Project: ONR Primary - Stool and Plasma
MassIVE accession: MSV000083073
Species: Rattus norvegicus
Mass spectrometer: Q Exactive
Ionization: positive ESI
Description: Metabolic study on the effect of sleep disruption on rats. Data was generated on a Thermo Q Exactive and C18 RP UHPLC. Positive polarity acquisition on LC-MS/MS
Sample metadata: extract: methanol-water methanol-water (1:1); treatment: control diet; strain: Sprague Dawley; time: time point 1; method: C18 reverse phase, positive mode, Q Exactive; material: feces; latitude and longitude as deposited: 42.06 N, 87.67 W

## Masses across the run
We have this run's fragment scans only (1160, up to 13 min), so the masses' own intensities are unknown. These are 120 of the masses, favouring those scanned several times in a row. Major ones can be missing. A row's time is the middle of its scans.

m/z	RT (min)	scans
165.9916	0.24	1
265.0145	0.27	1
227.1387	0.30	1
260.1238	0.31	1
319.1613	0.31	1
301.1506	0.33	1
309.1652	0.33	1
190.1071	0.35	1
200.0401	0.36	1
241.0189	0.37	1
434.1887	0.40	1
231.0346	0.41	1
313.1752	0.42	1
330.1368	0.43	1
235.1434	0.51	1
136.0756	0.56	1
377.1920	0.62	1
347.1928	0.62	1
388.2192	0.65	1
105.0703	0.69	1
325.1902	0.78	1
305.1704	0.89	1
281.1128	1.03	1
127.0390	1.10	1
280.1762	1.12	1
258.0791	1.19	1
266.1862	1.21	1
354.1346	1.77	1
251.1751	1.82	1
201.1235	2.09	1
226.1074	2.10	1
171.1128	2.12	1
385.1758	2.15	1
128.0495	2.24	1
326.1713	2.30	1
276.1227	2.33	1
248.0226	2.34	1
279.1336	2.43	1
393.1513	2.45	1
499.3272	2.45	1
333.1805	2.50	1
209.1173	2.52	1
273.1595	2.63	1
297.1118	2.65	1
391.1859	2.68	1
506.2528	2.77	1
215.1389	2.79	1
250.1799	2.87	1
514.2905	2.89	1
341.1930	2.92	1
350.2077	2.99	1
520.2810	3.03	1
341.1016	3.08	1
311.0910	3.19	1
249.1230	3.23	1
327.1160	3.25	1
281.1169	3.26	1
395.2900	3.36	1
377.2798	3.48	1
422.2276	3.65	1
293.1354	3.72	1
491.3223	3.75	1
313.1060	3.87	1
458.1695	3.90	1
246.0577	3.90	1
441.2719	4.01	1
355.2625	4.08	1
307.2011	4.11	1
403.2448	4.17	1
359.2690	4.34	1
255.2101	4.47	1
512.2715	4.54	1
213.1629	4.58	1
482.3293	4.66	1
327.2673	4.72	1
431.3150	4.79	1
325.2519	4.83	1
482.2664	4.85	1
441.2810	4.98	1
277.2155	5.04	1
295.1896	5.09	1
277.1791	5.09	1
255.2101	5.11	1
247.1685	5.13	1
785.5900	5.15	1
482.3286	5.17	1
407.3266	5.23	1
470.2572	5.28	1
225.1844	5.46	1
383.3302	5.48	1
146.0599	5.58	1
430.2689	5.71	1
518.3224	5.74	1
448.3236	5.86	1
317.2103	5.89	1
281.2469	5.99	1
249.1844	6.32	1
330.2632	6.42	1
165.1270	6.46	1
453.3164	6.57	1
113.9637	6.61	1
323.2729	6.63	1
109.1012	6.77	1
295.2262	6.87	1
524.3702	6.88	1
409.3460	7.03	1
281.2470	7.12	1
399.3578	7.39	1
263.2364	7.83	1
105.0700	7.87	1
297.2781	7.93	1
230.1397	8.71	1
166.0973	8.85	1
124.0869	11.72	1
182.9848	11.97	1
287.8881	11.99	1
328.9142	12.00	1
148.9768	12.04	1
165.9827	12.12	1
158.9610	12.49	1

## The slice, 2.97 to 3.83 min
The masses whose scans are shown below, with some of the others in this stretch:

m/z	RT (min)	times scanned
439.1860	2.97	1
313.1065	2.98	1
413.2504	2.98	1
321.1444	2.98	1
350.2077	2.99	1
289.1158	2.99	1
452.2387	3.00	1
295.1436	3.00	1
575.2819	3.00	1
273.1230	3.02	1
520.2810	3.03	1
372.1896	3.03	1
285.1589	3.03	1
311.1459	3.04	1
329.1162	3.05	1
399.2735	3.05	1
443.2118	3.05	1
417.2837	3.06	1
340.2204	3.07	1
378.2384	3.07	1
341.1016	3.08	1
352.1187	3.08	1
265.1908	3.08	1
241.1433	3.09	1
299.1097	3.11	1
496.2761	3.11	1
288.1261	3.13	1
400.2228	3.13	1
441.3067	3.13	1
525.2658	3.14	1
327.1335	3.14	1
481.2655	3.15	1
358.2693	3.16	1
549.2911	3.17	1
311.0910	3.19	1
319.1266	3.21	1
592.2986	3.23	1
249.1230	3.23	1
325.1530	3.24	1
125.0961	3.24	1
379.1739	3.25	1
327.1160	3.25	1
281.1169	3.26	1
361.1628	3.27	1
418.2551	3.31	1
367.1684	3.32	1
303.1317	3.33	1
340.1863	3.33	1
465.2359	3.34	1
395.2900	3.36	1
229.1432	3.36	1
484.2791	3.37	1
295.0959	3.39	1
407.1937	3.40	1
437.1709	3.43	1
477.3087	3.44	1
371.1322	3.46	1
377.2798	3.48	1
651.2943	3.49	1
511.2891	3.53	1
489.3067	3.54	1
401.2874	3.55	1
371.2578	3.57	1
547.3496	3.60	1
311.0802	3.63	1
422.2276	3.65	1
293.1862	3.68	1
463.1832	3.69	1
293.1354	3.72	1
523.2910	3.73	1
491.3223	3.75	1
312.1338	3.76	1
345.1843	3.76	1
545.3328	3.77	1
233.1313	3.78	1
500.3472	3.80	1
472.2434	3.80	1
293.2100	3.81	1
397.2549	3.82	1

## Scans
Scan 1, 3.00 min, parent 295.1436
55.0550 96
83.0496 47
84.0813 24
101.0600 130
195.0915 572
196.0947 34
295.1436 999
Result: Tentatively 5-(2-phenylbenzimidazol-1-yl)pentanoic acid, O=C(O)CCCCn1c(-c2ccccc2)nc2ccccc21 (C18H18N2O2, [M+H]+). (p = 0.62).
Possible structures for C18H18N2O2 [M+H]+ (probability): 5-(2-phenylbenzimidazol-1-yl)pentanoic acid, O=C(O)CCCCn1c(-c2ccccc2)nc2ccccc21 0.62 | 5-(acridin-9-ylamino)pentanoic acid, O=C(O)CCCCNc1c2ccccc2nc2ccccc12 0.03 | not listed 0.35
Peak assignments: 55.0550 C4H7+ | 83.0496 C5H7O+ | 84.0813 C5H10N+ | 101.0600 C5H9O2+ loss of C13H10N2 | 195.0915 C13H11N2+ loss of C5H8O2 | 295.1436 C18H19N2O2+ precursor

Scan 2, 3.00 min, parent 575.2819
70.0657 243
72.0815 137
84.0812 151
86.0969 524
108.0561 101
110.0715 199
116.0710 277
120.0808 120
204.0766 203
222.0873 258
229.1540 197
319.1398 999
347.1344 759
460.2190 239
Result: By mass alone: 120.0808 C8H10N+, 116.0710 C5H10NO2+, 110.0715 C5H8N3+, 86.0969 C5H12N+, 84.0812 C5H10N+, 72.0815 C4H10N+, 70.0657 C4H8N+. Formula candidates: C27H39N6O8+, score 0.09. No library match.

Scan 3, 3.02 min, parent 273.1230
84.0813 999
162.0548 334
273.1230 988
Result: Best ion formula, uncertain: C15H17N2O3+. (p = 0.64).
Peak assignments: 84.0813 C5H10N+ loss of C10H7NO3 | 162.0548 C9H8NO2+ loss of C6H9NO | 273.1230 C15H17N2O3+ precursor

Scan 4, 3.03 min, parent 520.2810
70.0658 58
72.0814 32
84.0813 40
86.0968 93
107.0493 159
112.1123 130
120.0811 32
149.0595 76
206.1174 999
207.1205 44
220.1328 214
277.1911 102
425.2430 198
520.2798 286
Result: Ion C22H42N5O7S+, likely [M+H]+ of C22H41N5O7S; structure open. A better scan would help confirm this. (p = 0.77).
Peak assignments: 70.0658 C4H8N+ | 84.0813 C5H10N+ | 86.0968 C5H12N+ | 107.0493 C7H7O+ | 112.1123 C7H14N+ | 149.0595 C9H9O2+ | 206.1174 C12H16NO2+ | 220.1328 C13H18NO2+ | 277.1911 C16H25N2O2+ | 425.2430 C17H37N4O6S+ loss of C5H5NO | 520.2798 C22H42N5O7S+ precursor

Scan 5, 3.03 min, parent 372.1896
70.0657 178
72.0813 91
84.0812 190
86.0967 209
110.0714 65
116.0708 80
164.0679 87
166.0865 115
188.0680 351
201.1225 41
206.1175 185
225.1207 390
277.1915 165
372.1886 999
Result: Ion C18H27N3NaO4+, likely [M+Na]+ of C18H27N3O4; structure open. (p = 0.91).
Peak assignments: 70.0657 C4H8N+ | 72.0813 C4H10N+ | 84.0812 C5H10N+ | 86.0967 C5H12N+ | 110.0714 C5H8N3+ | 116.0708 C5H10NO2+ | 164.0679 C7H11NNaO2+ | 166.0865 C9H12NO2+ | 188.0680 C9H11NNaO2+ loss of C9H16N2O2 | 206.1175 C12H16NO2+ loss of C6H11N2NaO2 | 225.1207 C9H18N2NaO3+ loss of C9H9NO | 277.1915 C16H25N2O2+ loss of C2H2NNaO2 | 372.1886 C18H27N3NaO4+ precursor

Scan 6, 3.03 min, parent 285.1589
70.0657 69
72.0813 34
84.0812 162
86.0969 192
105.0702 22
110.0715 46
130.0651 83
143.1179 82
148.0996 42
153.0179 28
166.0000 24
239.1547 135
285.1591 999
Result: The ion is C17H21N2O2+. (p = 0.99).
Possible structures for C17H20N2O2 [M+H]+ (probability): 3-phenyl-2-(3-pyridin-3-ylpropylamino)propanoic acid, O=C(O)C(Cc1ccccc1)NCCCc1cccnc1 0.24 | not listed 0.76
Peak assignments: 70.0657 C4H8N+ | 72.0813 C4H10N+ | 84.0812 C5H10N+ | 86.0969 C5H12N+ loss of C12H9NO2 | 105.0702 C8H9+ loss of C9H12N2O2 | 130.0651 C9H8N+ loss of C8H13NO2 | 143.1179 C7H15N2O+ loss of C10H6O | 148.0996 C9H12N2+• | 239.1547 C16H19N2+ loss of CH2O2 | 285.1591 C17H21N2O2+ precursor

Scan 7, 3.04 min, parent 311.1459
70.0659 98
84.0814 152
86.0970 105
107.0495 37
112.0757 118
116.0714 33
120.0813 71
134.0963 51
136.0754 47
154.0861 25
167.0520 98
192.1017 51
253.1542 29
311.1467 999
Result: Best ion formula, uncertain: C12H19N6O4+. This ion alone may not settle the call. (p = 0.54).
Peak assignments: 70.0659 C4H8N+ | 84.0814 C5H10N+ | 86.0970 C5H12N+ | 107.0495 C7H7O+ | 112.0757 C6H10NO+ loss of C6H9N5O3 | 116.0714 C5H10NO2+ loss of C7H9N5O2 | 120.0813 C8H10N+ loss of C4H9N5O4 | 134.0963 C9H12N+ loss of C3H7N5O4 | 136.0754 C8H10NO+ loss of C4H9N5O3 | 154.0861 C8H12NO2+ loss of C4H7N5O2 | 253.1542 C11H19N5O2+• | 311.1467 C12H19N6O4+ precursor

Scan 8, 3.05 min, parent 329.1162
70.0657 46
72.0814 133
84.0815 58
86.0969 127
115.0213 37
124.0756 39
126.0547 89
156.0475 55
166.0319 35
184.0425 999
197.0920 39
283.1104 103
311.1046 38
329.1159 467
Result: Best ion formula, uncertain: C14H21N2O5S+. (p = 0.62).
Peak assignments: 70.0657 C4H8N+ | 72.0814 C4H10N+ | 84.0815 C5H10N+ | 86.0969 C5H12N+ | 126.0547 C6H8NO2+ | 156.0475 C7H10NOS+ loss of C7H11NO4 | 184.0425 C8H10NO2S+ loss of C6H11NO3 | 283.1104 C13H19N2O3S+ loss of CH2O2 | 329.1159 C14H21N2O5S+ precursor

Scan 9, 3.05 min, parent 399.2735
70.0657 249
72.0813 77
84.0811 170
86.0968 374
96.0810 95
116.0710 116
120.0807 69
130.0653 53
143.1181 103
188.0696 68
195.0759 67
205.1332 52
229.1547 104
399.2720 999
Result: By mass alone: 143.1181 C7H15N2O+, 130.0653 C9H8N+, 120.0807 C8H10N+, 116.0710 C5H10NO2+, 96.0810 C6H10N+, 86.0968 C5H12N+, 84.0811 C5H10N+, 72.0813 C4H10N+, 70.0657 C4H8N+. No formula scored well. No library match.

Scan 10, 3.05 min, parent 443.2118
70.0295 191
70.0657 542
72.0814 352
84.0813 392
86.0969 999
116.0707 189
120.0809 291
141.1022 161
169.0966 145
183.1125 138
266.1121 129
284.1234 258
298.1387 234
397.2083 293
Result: Losses from the precursor: CH2O2 to 397.2083. By mass alone: 141.1022 C7H13N2O+, 120.0809 C8H10N+, 116.0707 C5H10NO2+, 86.0969 C5H12N+, 84.0813 C5H10N+, 72.0814 C4H10N+, 70.0657 C4H8N+. No formula scored well. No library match.

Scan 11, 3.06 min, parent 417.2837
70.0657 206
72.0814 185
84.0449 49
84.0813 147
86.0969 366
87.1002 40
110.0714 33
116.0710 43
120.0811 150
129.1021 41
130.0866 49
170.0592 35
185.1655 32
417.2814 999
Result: By mass alone: 130.0866 C6H12NO2+, 129.1021 C6H13N2O+, 120.0811 C8H10N+, 116.0710 C5H10NO2+, 110.0714 C5H8N3+, 86.0969 C5H12N+, 84.0813 C5H10N+, 84.0449 C4H6NO+, 72.0814 C4H10N+, 70.0657 C4H8N+. No formula scored well. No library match.

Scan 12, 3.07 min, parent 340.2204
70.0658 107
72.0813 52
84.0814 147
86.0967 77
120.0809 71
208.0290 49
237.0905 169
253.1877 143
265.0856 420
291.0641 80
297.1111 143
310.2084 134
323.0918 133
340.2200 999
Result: The ion is C15H31N3NaO4+. This ion alone may not settle the call.

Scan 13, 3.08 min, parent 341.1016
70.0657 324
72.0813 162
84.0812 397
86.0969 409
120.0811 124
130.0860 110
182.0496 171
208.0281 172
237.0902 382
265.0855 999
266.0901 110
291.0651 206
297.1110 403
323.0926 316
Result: Losses from the precursor: H2O to 323.0926. By mass alone: 130.0860 C6H12NO2+, 120.0811 C8H10N+, 86.0969 C5H12N+, 84.0812 C5H10N+, 72.0813 C4H10N+, 70.0657 C4H8N+. No formula scored well. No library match.

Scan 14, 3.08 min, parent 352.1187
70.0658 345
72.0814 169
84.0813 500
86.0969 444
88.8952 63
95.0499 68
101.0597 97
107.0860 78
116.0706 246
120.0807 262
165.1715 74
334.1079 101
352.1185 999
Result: Losses from the precursor: H2O to 334.1079. Formula candidates: C20H18NO5+, score 0.69. If C20H18NO5+: fragment formulas: 334.1079 C20H16NO4+, 120.0807 C8H10N+, 116.0706 C5H10NO2+, 107.0860 C8H11+, 101.0597 C5H9O2+, 95.0499 C6H7O+, 84.0813 C5H10N+, 72.0814 C4H10N+, 70.0658 C4H8N+. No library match.

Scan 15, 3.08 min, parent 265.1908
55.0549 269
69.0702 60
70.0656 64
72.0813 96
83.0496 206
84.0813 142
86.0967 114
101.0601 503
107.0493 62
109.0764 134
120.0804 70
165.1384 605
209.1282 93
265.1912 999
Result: Best ion formula, uncertain: C15H25N2O2+. (p = 0.63).
Peak assignments: 55.0549 C4H7+ | 69.0702 C5H9+ loss of C10H16N2O2 | 70.0656 C4H8N+ loss of C11H17NO2 | 72.0813 C4H10N+ loss of C11H15NO2 | 83.0496 C5H7O+ loss of C10H18N2O | 84.0813 C5H10N+ loss of C10H15NO2 | 86.0967 C5H12N+ loss of C10H13NO2 | 101.0601 C5H9O2+ loss of C10H16N2 | 107.0493 C7H7O+ loss of C8H18N2O | 109.0764 C6H9N2+ loss of C9H16O2 | 120.0804 C8H10N+ loss of C7H15NO2 | 165.1384 C10H17N2+ loss of C5H8O2 | 209.1282 C11H17N2O2+ loss of C4H8 | 265.1912 C15H25N2O2+ precursor

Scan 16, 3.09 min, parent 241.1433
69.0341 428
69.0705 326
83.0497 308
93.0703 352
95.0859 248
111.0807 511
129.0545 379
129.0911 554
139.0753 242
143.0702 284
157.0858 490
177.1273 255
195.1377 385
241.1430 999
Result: Best formula C13H20O4 as [M+H]+; not identified further.
Peak assignments: 69.0341 C4H5O+ loss of C9H16O3 | 69.0705 C5H9+ loss of C8H12O4 | 83.0497 C5H7O+ loss of C8H14O3 | 93.0703 C7H9+ loss of C6H12O4 | 95.0859 C7H11+ loss of C6H10O4 | 111.0807 C7H11O+ loss of C6H10O3 | 129.0545 C6H9O3+ loss of C7H12O | 129.0911 C7H13O2+ loss of C6H8O2 | 139.0753 C8H11O2+ loss of C5H10O2 | 143.0702 C7H11O3+ loss of C6H10O | 157.0858 C8H13O3+ loss of C5H8O | 177.1273 C12H17O+ loss of CH2O2 + H2O | 195.1377 C12H19O2+ loss of CH2O2 | 241.1430 C13H21O4+ precursor

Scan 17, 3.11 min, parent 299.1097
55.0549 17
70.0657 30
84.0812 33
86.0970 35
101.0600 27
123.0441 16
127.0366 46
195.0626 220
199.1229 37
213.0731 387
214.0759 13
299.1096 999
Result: Tentatively 3R-[3R-(3R-Hydroxybutyryloxy)-butyryloxy)buteric acid, CC(O)CC(=O)OC(C)CC(=O)OC(C)CC(=O)O (C12H20O7, [M+Na]+). (p = 0.69).
Possible structures for C12H20O7 [M+Na]+ (probability): 3R-[3R-(3R-Hydroxybutyryloxy)-butyryloxy)buteric acid, CC(O)CC(=O)OC(C)CC(=O)OC(C)CC(=O)O 0.69 | not listed 0.31
Peak assignments: 55.0549 C4H7+ | 101.0600 C5H9O2+ loss of C7H11NaO5 | 123.0441 C7H7O2+ | 127.0366 C4H8NaO3+ loss of C8H12O4 | 195.0626 C8H12NaO4+ loss of C4H8O3 | 213.0731 C8H14NaO5+ loss of C4H6O2 | 299.1096 C12H20NaO7+ precursor

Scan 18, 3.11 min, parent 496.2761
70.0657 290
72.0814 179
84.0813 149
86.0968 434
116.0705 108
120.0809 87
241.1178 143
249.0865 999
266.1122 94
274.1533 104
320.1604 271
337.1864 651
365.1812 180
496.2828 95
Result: By mass alone: 120.0809 C8H10N+, 116.0705 C5H10NO2+, 86.0968 C5H12N+, 84.0813 C5H10N+, 72.0814 C4H10N+, 70.0657 C4H8N+. No formula scored well. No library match.

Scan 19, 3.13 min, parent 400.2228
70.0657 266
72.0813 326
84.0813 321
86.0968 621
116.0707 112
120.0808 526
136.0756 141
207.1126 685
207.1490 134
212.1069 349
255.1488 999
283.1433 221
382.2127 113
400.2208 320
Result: Formula C22H29N3O4 ([M+H]+), rings plus double bonds: 10. No structure assigned.
Peak assignments: 70.0657 C4H8N+ | 72.0813 C4H10N+ | 84.0813 C5H10N+ | 86.0968 C5H12N+ | 116.0707 C5H10NO2+ | 120.0808 C8H10N+ | 136.0756 C8H10NO+ | 207.1126 C11H15N2O2+ loss of C11H15NO2 | 207.1490 C12H19N2O+ loss of C10H11NO3 | 212.1069 C14H14NO+ loss of C8H16N2O3 | 255.1488 C16H19N2O+ loss of C6H11NO3 | 283.1433 C17H19N2O2+ loss of C5H11NO2 | 382.2127 C22H28N3O3+ loss of H2O | 400.2208 C22H30N3O4+ precursor

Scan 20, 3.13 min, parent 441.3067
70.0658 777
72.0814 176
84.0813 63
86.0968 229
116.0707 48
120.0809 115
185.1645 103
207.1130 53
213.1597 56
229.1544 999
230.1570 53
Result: Ion C22H41N4O5+, likely [M+H]+ of C22H40N4O5; structure open. (p = 0.98).
Peak assignments: 70.0658 C4H8N+ | 72.0814 C4H10N+ | 84.0813 C5H10N+ | 86.0968 C5H12N+ | 116.0707 C5H10NO2+ | 120.0809 C8H10N+ | 185.1645 C10H21N2O+ | 207.1130 C11H15N2O2+ | 213.1597 C11H21N2O2+ | 229.1544 C11H21N2O3+

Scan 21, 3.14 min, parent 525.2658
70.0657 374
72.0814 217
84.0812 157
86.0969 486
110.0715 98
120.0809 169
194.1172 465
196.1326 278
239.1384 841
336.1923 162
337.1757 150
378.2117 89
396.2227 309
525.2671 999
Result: By mass alone: 120.0809 C8H10N+, 110.0715 C5H8N3+, 86.0969 C5H12N+, 84.0812 C5H10N+, 72.0814 C4H10N+, 70.0657 C4H8N+. No formula scored well. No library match.

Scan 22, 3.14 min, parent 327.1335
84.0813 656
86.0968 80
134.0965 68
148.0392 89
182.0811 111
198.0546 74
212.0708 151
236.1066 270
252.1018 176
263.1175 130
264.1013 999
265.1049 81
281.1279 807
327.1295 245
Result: Ion C18H19N2O4+, likely [M+H]+ of C18H18N2O4; structure open. (p = 0.83).
Possible structures for C18H18N2O4 [M+H]+ (probability): NC(CCCCN1C(=O)c2cccc3cccc(c23)C1=O)C(=O)O (in silico) 0.18 | not listed 0.82
Peak assignments: 84.0813 C5H10N+ | 86.0968 C5H12N+ | 134.0965 C9H12N+ loss of C9H7NO4 | 148.0392 C8H6NO2+ loss of C10H13NO2 | 182.0811 C9H12NO3+ loss of C9H7NO | 198.0546 C12H8NO2+ loss of C6H11NO2 | 212.0708 C13H10NO2+ loss of C5H9NO2 | 236.1066 C16H14NO+ loss of C2H5NO3 | 252.1018 C16H14NO2+ loss of C2H5NO2 | 263.1175 C17H15N2O+ loss of CH2O2 + H2O | 264.1013 C17H14NO2+ loss of CH5NO2 | 281.1279 C17H17N2O2+ loss of CH2O2

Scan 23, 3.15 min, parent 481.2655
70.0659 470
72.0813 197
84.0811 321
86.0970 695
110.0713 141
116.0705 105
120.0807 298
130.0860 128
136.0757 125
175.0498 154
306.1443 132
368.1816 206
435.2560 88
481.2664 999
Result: By mass alone: 136.0757 C8H10NO+, 130.0860 C6H12NO2+, 120.0807 C8H10N+, 116.0705 C5H10NO2+, 110.0713 C5H8N3+, 86.0970 C5H12N+, 84.0811 C5H10N+, 72.0813 C4H10N+. No formula scored well. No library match.

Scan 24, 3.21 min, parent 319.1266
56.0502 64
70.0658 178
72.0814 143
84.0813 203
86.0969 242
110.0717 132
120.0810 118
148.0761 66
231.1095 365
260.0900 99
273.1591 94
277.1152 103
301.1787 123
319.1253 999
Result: Ion C14H20N2NaO5+, likely [M+Na]+ of C14H20N2O5; structure open. This ion alone may not settle the call. (p = 0.76).
Peak assignments: 56.0502 C3H6N+ | 70.0658 C4H8N+ | 72.0814 C4H10N+ | 84.0813 C5H10N+ | 86.0969 C5H12N+ | 120.0810 C8H10N+ loss of C6H10NNaO5 | 148.0761 C9H10NO+ loss of C5H10NNaO4 | 260.0900 C12H15NNaO4+ loss of C2H5NO | 277.1152 C12H18N2NaO4+ loss of C2H2O | 319.1253 C14H20N2NaO5+ precursor

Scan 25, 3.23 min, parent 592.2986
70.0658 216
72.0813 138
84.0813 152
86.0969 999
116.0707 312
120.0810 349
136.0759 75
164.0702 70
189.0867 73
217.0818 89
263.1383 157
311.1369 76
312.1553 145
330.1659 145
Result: Ion C28H42N5O9+, likely [M+H]+ of C28H41N5O9; structure open. (p = 0.96).
Possible structures for C28H41N5O9 [M+H]+ (probability): CCC(C)C(NC(=O)C(NC(=O)C(N)CC(=O)O)C(C)O)C(=O)NC(Cc1ccccc1)C(=O)N1CCCC1C(=O)O (in silico) 0.15 | not listed 0.85
Peak assignments: 70.0658 C4H8N+ | 72.0813 C4H10N+ | 84.0813 C5H10N+ | 86.0969 C5H12N+ | 116.0707 C5H10NO2+ | 120.0810 C8H10N+ | 136.0759 C8H10NO+ | 164.0702 C9H10NO2+ | 189.0867 C7H13N2O4+ | 217.0818 C8H13N2O5+ | 312.1553 C14H22N3O5+ | 330.1659 C14H24N3O6+

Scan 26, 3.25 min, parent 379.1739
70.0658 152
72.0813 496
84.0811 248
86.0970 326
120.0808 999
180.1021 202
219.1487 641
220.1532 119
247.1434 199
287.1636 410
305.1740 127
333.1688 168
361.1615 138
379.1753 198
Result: Losses from the precursor: CH2O2 to 333.1688, C2H2O3 to 305.1740. By mass alone: 120.0808 C8H10N+, 86.0970 C5H12N+, 84.0811 C5H10N+, 72.0813 C4H10N+, 70.0658 C4H8N+. No formula scored well. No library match.

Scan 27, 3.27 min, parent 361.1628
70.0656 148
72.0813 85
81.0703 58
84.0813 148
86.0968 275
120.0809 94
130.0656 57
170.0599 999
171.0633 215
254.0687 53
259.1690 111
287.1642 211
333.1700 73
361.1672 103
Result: Losses from the precursor: C2H2O3 to 287.1642. By mass alone: 130.0656 C9H8N+, 120.0809 C8H10N+, 86.0968 C5H12N+, 84.0813 C5H10N+, 81.0703 C6H9+, 72.0813 C4H10N+, 70.0656 C4H8N+. No formula scored well. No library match.

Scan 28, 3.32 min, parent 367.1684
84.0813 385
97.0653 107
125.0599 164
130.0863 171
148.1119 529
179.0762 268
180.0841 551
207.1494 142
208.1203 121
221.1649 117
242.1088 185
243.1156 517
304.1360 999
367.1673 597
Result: By mass alone: 148.1119 C10H14N+, 130.0863 C6H12NO2+, 125.0599 C7H9O2+, 97.0653 C6H9O+, 84.0813 C5H10N+. Formula candidates: C18H27N2O4S+, score 0.40. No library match.

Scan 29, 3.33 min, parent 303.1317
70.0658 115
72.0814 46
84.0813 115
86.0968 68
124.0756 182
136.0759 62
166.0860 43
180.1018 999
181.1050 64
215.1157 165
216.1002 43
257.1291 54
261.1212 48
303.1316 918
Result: By mass alone: 136.0759 C8H10NO+, 124.0756 C7H10NO+, 86.0968 C5H12N+, 84.0813 C5H10N+, 70.0658 C4H8N+. No formula scored well. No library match.

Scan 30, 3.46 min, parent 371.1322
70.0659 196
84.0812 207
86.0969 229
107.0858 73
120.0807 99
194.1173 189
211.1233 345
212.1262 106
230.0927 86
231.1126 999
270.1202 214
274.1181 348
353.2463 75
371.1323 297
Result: By mass alone: 120.0807 C8H10N+, 107.0858 C8H11+, 86.0969 C5H12N+, 84.0812 C5H10N+. No formula scored well. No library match.

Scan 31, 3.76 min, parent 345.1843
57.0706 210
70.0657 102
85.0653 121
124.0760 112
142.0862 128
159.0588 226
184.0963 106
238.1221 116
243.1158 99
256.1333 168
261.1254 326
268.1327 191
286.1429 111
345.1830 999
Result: By mass alone: 142.0862 C7H12NO2+, 124.0760 C7H10NO+, 85.0653 C5H9O+, 70.0657 C4H8N+. No formula scored well. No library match.

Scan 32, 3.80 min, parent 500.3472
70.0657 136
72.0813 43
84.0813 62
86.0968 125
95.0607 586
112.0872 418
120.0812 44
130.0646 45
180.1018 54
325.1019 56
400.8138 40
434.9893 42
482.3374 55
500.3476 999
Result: Ion C29H46N3O4+, likely [M+H]+ of C29H45N3O4; structure open. (p = 0.79).
Possible structures for C29H45N3O4 [M+H]+ (probability): CC(CCC(=O)NCCc1cnc[nH]1)C1CCC2C3C(=O)C(O)C4CC(O)CCC4(C)C3CCC12C (in silico) 0.13 | not listed 0.87
Peak assignments: 70.0657 C4H8N+ | 72.0813 C4H10N+ | 84.0813 C5H10N+ | 86.0968 C5H12N+ | 95.0607 C5H7N2+ | 112.0872 C5H10N3+ | 120.0812 C8H10N+ | 130.0646 C9H8N+ | 180.1018 C10H14NO2+ | 482.3374 C29H44N3O3+ loss of H2O | 500.3476 C29H46N3O4+ precursor

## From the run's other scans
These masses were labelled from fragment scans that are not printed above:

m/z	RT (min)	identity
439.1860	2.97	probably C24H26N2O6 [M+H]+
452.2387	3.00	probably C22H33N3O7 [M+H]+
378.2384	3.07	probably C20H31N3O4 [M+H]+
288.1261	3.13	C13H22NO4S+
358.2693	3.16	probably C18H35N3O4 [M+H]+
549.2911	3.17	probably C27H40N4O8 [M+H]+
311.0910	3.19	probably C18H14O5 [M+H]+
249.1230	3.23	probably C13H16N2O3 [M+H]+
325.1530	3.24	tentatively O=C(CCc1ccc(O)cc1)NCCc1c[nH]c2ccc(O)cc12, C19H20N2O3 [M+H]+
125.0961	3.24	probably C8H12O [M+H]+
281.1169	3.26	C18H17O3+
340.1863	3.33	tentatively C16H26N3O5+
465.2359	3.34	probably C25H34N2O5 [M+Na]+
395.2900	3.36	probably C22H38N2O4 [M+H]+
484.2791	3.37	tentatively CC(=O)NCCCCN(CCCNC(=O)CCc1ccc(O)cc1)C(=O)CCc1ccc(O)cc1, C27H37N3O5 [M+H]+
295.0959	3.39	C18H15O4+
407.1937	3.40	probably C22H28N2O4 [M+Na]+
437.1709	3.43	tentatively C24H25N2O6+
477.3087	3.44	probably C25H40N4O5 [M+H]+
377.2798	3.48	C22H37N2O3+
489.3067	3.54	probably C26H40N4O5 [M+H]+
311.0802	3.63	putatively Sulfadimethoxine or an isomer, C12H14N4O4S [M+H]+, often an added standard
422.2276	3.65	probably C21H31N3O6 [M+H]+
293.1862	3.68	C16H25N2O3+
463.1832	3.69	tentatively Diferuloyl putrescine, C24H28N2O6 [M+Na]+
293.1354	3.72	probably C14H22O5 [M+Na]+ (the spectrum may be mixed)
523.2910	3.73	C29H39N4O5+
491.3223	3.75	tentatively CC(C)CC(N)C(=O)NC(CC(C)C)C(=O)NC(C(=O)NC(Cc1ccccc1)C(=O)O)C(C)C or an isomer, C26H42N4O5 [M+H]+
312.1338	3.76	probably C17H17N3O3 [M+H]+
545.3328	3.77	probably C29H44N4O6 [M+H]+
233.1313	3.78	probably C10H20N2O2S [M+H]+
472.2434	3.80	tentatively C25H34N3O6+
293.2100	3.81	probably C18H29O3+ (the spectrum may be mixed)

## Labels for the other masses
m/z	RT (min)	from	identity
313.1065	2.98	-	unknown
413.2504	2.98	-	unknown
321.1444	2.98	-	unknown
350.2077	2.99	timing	probably [M+H]+ of the molecule that gives 372.1896 (C18H27N3O4)
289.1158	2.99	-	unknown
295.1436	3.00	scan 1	tentatively 5-(2-phenylbenzimidazol-1-yl)pentanoic acid, C18H18N2O2 [M+H]+
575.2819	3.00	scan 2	unknown
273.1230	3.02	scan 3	tentatively C15H17N2O3+
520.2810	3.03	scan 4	probably C22H41N5O7S [M+H]+
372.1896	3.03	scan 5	probably C18H27N3O4 [M+Na]+
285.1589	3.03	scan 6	C17H21N2O2+
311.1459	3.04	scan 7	tentatively C12H19N6O4+
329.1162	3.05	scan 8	tentatively C14H21N2O5S+
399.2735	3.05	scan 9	unknown
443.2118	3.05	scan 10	unknown
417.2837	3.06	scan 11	unknown
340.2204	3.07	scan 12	probably C15H31N3NaO4+
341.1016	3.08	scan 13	unknown
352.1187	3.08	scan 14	unknown
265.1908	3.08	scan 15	tentatively C15H25N2O2+
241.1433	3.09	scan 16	probably C13H20O4 [M+H]+
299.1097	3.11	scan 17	tentatively 3R-[3R-(3R-Hydroxybutyryloxy)-butyryloxy)buteric acid, C12H20O7 [M+Na]+
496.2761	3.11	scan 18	unknown
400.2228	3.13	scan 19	probably C22H29N3O4 [M+H]+
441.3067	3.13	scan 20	probably C22H40N4O5 [M+H]+
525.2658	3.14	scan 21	unknown
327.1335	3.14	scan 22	probably C18H18N2O4 [M+H]+
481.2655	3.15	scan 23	unknown
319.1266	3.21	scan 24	probably C14H20N2O5 [M+Na]+
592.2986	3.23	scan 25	probably C28H41N5O9 [M+H]+
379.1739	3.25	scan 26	unknown
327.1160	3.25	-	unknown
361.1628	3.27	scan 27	unknown
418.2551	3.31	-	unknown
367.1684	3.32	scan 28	unknown
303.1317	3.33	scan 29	unknown
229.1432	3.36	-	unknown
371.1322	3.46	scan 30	unknown
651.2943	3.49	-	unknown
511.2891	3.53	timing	probably [M+Na]+ of the molecule that gives 489.3067 (C26H40N4O5)
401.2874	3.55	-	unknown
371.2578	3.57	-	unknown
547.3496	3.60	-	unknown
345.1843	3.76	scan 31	unknown
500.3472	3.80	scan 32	probably C29H45N3O4 [M+H]+
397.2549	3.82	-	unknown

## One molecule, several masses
- At 3.03 min, 2 masses probably come from one molecule, C18H27N3O4: 372.1896 [M+Na]+ and 350.2077 [M+H]+.
- At 3.54 min, 2 masses probably come from one molecule, C26H40N4O5: 489.3067 [M+H]+ and 511.2891 [M+Na]+.